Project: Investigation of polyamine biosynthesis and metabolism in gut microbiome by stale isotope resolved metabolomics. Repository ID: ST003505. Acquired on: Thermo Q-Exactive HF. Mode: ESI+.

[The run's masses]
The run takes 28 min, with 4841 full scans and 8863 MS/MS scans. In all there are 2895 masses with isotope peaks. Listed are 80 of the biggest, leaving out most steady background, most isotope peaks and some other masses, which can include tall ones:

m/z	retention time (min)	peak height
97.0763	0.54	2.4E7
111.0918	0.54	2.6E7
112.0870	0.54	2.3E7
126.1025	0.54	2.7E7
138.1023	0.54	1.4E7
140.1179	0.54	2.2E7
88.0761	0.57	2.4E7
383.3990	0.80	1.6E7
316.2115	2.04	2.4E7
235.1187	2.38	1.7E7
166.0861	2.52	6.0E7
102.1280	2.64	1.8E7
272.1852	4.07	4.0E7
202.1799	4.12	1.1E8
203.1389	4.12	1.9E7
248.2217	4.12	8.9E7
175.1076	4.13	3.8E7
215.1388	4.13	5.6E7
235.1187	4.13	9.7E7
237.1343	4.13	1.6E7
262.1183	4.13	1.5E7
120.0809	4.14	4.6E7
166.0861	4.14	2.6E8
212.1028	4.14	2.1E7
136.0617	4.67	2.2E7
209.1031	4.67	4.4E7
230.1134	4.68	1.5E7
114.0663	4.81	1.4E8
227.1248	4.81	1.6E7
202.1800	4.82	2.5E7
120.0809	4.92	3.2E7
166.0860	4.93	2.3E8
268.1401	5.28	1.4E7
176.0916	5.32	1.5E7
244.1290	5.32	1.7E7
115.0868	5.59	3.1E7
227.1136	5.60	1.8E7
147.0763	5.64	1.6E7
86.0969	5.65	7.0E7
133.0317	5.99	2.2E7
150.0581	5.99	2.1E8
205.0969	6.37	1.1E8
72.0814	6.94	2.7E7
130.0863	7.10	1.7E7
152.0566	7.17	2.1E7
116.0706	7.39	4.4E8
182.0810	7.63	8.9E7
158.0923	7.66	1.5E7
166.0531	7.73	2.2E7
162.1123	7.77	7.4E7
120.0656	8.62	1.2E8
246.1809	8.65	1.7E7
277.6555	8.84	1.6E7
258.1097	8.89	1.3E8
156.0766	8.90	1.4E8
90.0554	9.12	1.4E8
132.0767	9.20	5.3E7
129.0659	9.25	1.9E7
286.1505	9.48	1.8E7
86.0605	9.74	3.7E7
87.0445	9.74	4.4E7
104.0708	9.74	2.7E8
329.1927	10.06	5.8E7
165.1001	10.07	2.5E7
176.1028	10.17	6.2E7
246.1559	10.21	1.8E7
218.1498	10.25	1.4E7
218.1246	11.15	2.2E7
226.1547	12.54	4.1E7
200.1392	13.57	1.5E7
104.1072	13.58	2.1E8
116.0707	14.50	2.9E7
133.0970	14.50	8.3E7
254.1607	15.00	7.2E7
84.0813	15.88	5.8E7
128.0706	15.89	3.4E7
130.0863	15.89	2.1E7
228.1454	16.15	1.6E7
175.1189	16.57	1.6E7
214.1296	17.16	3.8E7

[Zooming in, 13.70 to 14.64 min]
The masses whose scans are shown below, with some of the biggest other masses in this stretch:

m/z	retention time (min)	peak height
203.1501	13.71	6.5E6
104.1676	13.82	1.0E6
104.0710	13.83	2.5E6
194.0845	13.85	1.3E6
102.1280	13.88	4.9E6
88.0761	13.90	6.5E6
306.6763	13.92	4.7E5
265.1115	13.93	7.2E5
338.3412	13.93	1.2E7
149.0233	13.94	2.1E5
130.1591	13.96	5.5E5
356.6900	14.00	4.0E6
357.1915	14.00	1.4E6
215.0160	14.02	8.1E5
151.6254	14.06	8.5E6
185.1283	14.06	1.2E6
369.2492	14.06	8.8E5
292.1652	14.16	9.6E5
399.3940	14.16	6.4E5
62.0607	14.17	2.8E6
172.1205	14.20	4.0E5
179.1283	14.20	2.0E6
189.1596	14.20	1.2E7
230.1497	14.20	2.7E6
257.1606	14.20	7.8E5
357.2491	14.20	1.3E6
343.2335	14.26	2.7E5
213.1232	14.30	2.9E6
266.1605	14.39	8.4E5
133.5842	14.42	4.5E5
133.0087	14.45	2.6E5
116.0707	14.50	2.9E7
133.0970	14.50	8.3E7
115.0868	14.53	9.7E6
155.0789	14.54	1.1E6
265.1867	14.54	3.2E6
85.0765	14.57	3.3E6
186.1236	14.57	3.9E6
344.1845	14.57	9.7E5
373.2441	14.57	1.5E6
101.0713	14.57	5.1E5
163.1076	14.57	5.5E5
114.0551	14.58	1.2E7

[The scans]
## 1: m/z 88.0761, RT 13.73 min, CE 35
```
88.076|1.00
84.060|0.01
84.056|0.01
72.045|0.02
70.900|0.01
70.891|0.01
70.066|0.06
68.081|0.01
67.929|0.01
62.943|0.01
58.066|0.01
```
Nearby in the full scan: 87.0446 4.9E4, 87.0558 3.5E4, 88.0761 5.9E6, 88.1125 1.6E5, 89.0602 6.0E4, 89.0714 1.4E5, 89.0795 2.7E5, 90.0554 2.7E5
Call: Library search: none. Formula: undetermined. Neutral losses: H2O to 70.066. By mass alone: 72.045 C3H6NO+, 70.066 C4H8N+. Possible markers: 70.066 (proline immonium).

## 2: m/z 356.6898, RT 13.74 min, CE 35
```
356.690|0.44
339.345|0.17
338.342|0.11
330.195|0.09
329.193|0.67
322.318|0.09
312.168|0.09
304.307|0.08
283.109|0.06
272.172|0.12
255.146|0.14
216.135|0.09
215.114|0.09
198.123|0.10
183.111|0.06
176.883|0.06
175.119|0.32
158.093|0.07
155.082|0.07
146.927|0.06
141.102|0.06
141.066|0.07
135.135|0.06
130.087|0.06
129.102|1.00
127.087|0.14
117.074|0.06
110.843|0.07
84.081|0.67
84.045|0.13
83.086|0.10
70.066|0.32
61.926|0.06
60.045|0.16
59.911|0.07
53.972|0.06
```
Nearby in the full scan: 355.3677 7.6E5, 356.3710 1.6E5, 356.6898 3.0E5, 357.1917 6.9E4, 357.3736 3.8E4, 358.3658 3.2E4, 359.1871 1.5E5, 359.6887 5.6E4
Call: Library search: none. Formula: undetermined. By mass alone: 155.082 C7H11N2O2+, 141.066 C6H9N2O2+, 130.087 C6H12NO2+, 129.102 C6H13N2O+, 127.087 C6H11N2O+, 84.081 C5H10N+, 84.045 C4H6NO+, 83.086 C6H11+, 70.066 C4H8N+. Possible markers: 84.081 (lysine or pipecolate immonium), 70.066 (proline immonium).

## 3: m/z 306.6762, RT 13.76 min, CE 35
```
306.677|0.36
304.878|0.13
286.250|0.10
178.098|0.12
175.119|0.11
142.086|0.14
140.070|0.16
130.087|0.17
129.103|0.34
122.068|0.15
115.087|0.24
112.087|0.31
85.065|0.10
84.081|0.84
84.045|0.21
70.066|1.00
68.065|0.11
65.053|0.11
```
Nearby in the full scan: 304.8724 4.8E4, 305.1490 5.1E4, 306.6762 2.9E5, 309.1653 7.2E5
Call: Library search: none. Formula: undetermined. By mass alone: 85.065 C5H9O+, 84.081 C5H10N+, 84.045 C4H6NO+, 70.066 C4H8N+. Possible markers: 84.081 (lysine or pipecolate immonium), 84.045 (glutamate or glutamine fragment), 70.066 (proline immonium).

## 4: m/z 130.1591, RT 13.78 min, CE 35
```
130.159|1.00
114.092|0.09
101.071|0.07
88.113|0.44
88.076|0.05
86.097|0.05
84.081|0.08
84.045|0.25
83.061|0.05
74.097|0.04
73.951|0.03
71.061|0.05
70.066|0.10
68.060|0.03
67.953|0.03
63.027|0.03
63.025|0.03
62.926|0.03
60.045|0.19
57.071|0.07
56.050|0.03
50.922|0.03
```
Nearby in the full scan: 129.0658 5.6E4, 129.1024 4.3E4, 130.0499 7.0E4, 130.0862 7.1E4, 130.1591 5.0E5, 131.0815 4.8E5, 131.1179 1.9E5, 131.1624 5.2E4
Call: Ion formula C8H20N+; adduct and structure open.

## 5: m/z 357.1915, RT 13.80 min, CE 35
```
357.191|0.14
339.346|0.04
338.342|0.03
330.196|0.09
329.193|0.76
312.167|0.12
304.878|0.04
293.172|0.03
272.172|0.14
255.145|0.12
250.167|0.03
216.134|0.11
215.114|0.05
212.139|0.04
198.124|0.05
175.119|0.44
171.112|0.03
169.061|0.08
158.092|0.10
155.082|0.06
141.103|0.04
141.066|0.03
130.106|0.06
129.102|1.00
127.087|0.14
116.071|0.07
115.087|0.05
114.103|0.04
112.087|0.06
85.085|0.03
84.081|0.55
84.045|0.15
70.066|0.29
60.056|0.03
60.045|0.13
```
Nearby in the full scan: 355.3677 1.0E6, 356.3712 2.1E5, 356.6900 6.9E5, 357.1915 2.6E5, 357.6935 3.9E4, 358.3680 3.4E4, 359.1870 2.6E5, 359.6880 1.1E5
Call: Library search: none. Formula: undetermined. By mass alone: 169.061 C7H9N2O3+, 155.082 C7H11N2O2+, 129.102 C6H13N2O+, 127.087 C6H11N2O+, 116.071 C5H10NO2+, 112.087 C5H10N3+, 84.081 C5H10N+, 84.045 C4H6NO+, 70.066 C4H8N+. Possible markers: 84.081 (lysine or pipecolate immonium), 84.045 (glutamate or glutamine fragment), 70.066 (proline immonium). The spectrum may be mixed.

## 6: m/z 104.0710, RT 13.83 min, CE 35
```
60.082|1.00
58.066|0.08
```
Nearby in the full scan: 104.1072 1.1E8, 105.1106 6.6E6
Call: Likely formula C4H9NO2 ([M+H]+, ion C4H10NO2+). The spectrum may be mixed.
Peak assignments: 58.066 C3H8N+ (CH2O2 lost) | 60.082 C3H10N+ (CO2 lost)

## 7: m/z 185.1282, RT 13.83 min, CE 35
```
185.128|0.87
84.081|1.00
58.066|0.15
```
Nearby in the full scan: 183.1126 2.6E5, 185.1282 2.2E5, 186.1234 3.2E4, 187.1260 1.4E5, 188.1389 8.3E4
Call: Likely formula C9H16N2O2 ([M+H]+, ion C9H17N2O2+). This scan alone may not settle the call.
Peak assignments: 58.066 C3H8N+ | 84.081 C5H10N+ | 185.128 precursor

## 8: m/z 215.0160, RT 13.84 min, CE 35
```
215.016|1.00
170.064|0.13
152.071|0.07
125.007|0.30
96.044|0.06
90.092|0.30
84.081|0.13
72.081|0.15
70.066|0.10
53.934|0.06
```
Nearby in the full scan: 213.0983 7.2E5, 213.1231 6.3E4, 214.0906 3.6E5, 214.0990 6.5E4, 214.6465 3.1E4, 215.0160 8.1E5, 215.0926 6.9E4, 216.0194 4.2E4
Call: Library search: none. Formula: undetermined.

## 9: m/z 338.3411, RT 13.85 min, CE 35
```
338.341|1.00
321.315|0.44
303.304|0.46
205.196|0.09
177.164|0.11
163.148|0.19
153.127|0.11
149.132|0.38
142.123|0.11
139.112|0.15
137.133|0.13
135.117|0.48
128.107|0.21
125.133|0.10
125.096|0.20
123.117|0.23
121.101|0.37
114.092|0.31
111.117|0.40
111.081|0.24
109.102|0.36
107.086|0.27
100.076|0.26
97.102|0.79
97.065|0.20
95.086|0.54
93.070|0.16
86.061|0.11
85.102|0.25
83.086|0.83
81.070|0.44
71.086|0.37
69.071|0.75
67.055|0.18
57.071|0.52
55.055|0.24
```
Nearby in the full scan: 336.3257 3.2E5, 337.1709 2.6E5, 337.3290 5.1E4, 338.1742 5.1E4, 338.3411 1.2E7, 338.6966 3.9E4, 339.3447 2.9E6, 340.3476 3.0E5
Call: Likely formula C22H43NO ([M+H]+, ion C22H44NO+).
Peak assignments: 55.055 C4H7+ | 57.071 C4H9+ | 67.055 C5H7+ | 69.071 C5H9+ | 71.086 C5H11+ | 81.070 C6H9+ | 83.086 C6H11+ | 85.102 C6H13+ | 86.061 C4H8NO+ | 93.070 C7H9+ | 95.086 C7H11+ | 97.065 C6H9O+ | 97.102 C7H13+ | 100.076 C5H10NO+ | 107.086 C8H11+ | 109.102 C8H13+ | 111.081 C7H11O+ | 111.117 C8H15+ | 114.092 C6H12NO+ | 121.101 C9H13+ | 123.117 C9H15+ | 125.096 C8H13O+ | 125.133 C9H17+ | 128.107 C7H14NO+ | 135.117 C10H15+ | 137.133 C10H17+ | 139.112 C9H15O+ | 142.123 C8H16NO+ | 149.132 C11H17+ | 153.127 C10H17O+ | 163.148 C12H19+ | 177.164 C13H21+ | 303.304 C22H39+ (H2O + NH3 lost) | 321.315 C22H41O+ (NH3 lost) | 338.341 precursor

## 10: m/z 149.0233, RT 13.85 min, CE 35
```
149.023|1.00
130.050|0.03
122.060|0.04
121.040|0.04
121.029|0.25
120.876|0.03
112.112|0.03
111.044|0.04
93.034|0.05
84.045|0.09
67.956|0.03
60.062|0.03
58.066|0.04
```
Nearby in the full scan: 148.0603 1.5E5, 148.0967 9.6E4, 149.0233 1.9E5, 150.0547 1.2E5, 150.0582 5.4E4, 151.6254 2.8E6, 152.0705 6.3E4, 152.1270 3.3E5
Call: Ion formula C8H5O3+; adduct and structure open. This scan alone may not settle the call.

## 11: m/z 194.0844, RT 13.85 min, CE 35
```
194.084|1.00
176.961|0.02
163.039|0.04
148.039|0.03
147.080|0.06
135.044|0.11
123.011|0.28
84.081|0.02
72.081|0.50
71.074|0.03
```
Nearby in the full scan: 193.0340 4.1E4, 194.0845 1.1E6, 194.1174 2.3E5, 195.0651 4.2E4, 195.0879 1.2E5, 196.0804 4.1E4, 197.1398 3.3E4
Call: [M+H-H2O]+ of C7H17NO4S; a weak lead is 3-[2-hydroxypropyl(methyl)amino]propane-1-sulfonic acid, CC(O)CN(C)CCCS(=O)(=O)O or something close to it.
Ranked candidates for C7H17NO4S [M+H-H2O]+: 3-[2-hydroxypropyl(methyl)amino]propane-1-sulfonic acid, CC(O)CN(C)CCCS(=O)(=O)O 0.27 | C[N+](C)(CCO)CCCS(=O)(=O)[O-] 0.03 | other 0.70
Peak assignments: 72.081 C4H10N+ | 84.081 C5H10N+ | 123.011 C3H7O3S+ (C4H9N lost) | 194.084 precursor

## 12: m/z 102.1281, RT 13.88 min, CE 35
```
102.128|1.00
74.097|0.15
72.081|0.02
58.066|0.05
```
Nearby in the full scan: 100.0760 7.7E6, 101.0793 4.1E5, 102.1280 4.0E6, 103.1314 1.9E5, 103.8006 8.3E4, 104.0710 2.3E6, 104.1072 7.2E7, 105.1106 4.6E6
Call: [M+H]+ of C6H15N; best candidate, uncertain: Triethylamine, CCN(CC)CC.
Ranked candidates for C6H15N [M+H]+: Triethylamine, CCN(CC)CC 0.55 | other 0.45
Peak assignments: 58.066 C3H8N+ (C3H8 lost) | 72.081 C4H10N+ (C2H6 lost) | 74.097 C4H12N+ (C2H4 lost) | 102.128 precursor

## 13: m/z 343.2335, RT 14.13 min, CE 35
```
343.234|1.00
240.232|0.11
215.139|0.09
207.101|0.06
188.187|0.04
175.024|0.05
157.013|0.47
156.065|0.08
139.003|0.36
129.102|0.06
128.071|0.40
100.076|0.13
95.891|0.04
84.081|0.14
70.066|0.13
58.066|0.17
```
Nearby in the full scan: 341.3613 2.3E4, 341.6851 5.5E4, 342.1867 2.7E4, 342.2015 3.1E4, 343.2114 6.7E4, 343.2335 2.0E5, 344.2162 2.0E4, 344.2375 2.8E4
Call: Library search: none. Formula: undetermined. By mass alone: 156.065 C7H10NO3+, 129.102 C6H13N2O+, 128.071 C6H10NO2+, 100.076 C5H10NO+, 84.081 C5H10N+, 70.066 C4H8N+. Possible markers: 84.081 (lysine or pipecolate immonium), 70.066 (proline immonium).

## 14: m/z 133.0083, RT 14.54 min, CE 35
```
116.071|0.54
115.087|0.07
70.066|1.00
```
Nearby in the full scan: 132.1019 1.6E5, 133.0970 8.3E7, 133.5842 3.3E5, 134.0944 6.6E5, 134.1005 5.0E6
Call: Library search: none. Formula: undetermined. The spectrum may be mixed.

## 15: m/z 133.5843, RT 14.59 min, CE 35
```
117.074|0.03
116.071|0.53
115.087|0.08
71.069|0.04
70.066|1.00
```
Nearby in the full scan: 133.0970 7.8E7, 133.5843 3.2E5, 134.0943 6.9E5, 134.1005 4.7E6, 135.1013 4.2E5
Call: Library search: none. Formula: undetermined. The spectrum may be mixed.

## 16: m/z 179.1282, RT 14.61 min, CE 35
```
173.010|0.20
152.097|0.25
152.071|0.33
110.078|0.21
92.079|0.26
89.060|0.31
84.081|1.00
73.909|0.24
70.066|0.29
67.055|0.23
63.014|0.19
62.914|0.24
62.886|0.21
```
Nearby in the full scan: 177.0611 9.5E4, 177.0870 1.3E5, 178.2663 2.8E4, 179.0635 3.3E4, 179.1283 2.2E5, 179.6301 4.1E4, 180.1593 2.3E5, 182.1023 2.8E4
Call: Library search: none. Formula: undetermined. By mass alone: 89.060 C4H9O2+, 84.081 C5H10N+, 70.066 C4H8N+. Possible markers: 89.060 (polyethylene glycol unit), 84.081 (lysine or pipecolate immonium), 70.066 (proline immonium).

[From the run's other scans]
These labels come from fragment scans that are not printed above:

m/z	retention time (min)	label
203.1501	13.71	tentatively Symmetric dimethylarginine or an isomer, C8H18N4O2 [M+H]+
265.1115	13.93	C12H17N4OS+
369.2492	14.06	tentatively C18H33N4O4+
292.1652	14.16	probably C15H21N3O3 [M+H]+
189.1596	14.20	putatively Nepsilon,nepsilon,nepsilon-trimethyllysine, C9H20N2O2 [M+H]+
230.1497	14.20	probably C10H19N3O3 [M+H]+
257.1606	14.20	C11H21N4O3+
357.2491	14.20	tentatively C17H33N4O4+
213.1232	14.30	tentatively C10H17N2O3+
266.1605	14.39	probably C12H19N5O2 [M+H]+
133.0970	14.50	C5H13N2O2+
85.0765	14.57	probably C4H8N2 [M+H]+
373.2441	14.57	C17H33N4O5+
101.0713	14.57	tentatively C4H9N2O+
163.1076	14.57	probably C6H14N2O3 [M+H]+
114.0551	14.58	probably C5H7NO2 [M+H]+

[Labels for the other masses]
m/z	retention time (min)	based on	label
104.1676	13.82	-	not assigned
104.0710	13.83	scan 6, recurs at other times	probably C4H9NO2 [M+H]+ (the spectrum may be mixed) (perhaps background, or a peak's tail)
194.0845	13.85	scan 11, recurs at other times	tentatively 3-[2-hydroxypropyl(methyl)amino]propane-1-sulfonic acid or an isomer, C7H17NO4S [M+H-H2O]+, usually a lab contaminant (perhaps background, or a peak's tail)
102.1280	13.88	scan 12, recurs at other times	tentatively Triethylamine, C6H15N [M+H]+, usually a lab contaminant (perhaps background, or a peak's tail)
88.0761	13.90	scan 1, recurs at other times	not assigned (perhaps background, or a peak's tail)
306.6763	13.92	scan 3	not assigned
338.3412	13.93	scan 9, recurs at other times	probably C22H43NO [M+H]+ (perhaps background, or a peak's tail)
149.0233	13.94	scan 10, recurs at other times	probably C8H5O3+ (perhaps background, or a peak's tail)
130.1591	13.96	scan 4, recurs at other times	probably C8H20N+ (perhaps background, or a peak's tail)
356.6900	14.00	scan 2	not assigned
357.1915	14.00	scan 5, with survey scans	probably an isotope peak of 356.6900
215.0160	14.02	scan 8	not assigned
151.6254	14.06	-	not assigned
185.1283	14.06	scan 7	probably C9H16N2O2 [M+H]+
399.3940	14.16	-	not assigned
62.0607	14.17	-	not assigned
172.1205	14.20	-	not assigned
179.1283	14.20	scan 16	not assigned
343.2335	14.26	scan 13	not assigned
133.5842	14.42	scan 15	not assigned
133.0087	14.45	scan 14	not assigned
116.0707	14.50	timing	probably [M+H-NH3]+ of the molecule that gives 133.0970 (C5H12N2O2)
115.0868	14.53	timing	probably [M+H-H2O]+ of the molecule that gives 133.0970 (C5H12N2O2)
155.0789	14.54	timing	probably [M+Na]+ of the molecule that gives 133.0970 (C5H12N2O2)
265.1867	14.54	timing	probably [2M+H]+ of the molecule that gives 133.0970 (C5H12N2O2)
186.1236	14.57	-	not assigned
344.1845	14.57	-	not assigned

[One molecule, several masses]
- At 14.50 min, 5 masses probably come from one molecule, C5H12N2O2: 133.0970 [M+H]+, 155.0789 [M+Na]+, 115.0868 [M+H-H2O]+, 265.1867 [2M+H]+ and 116.0707 [M+H-NH3]+.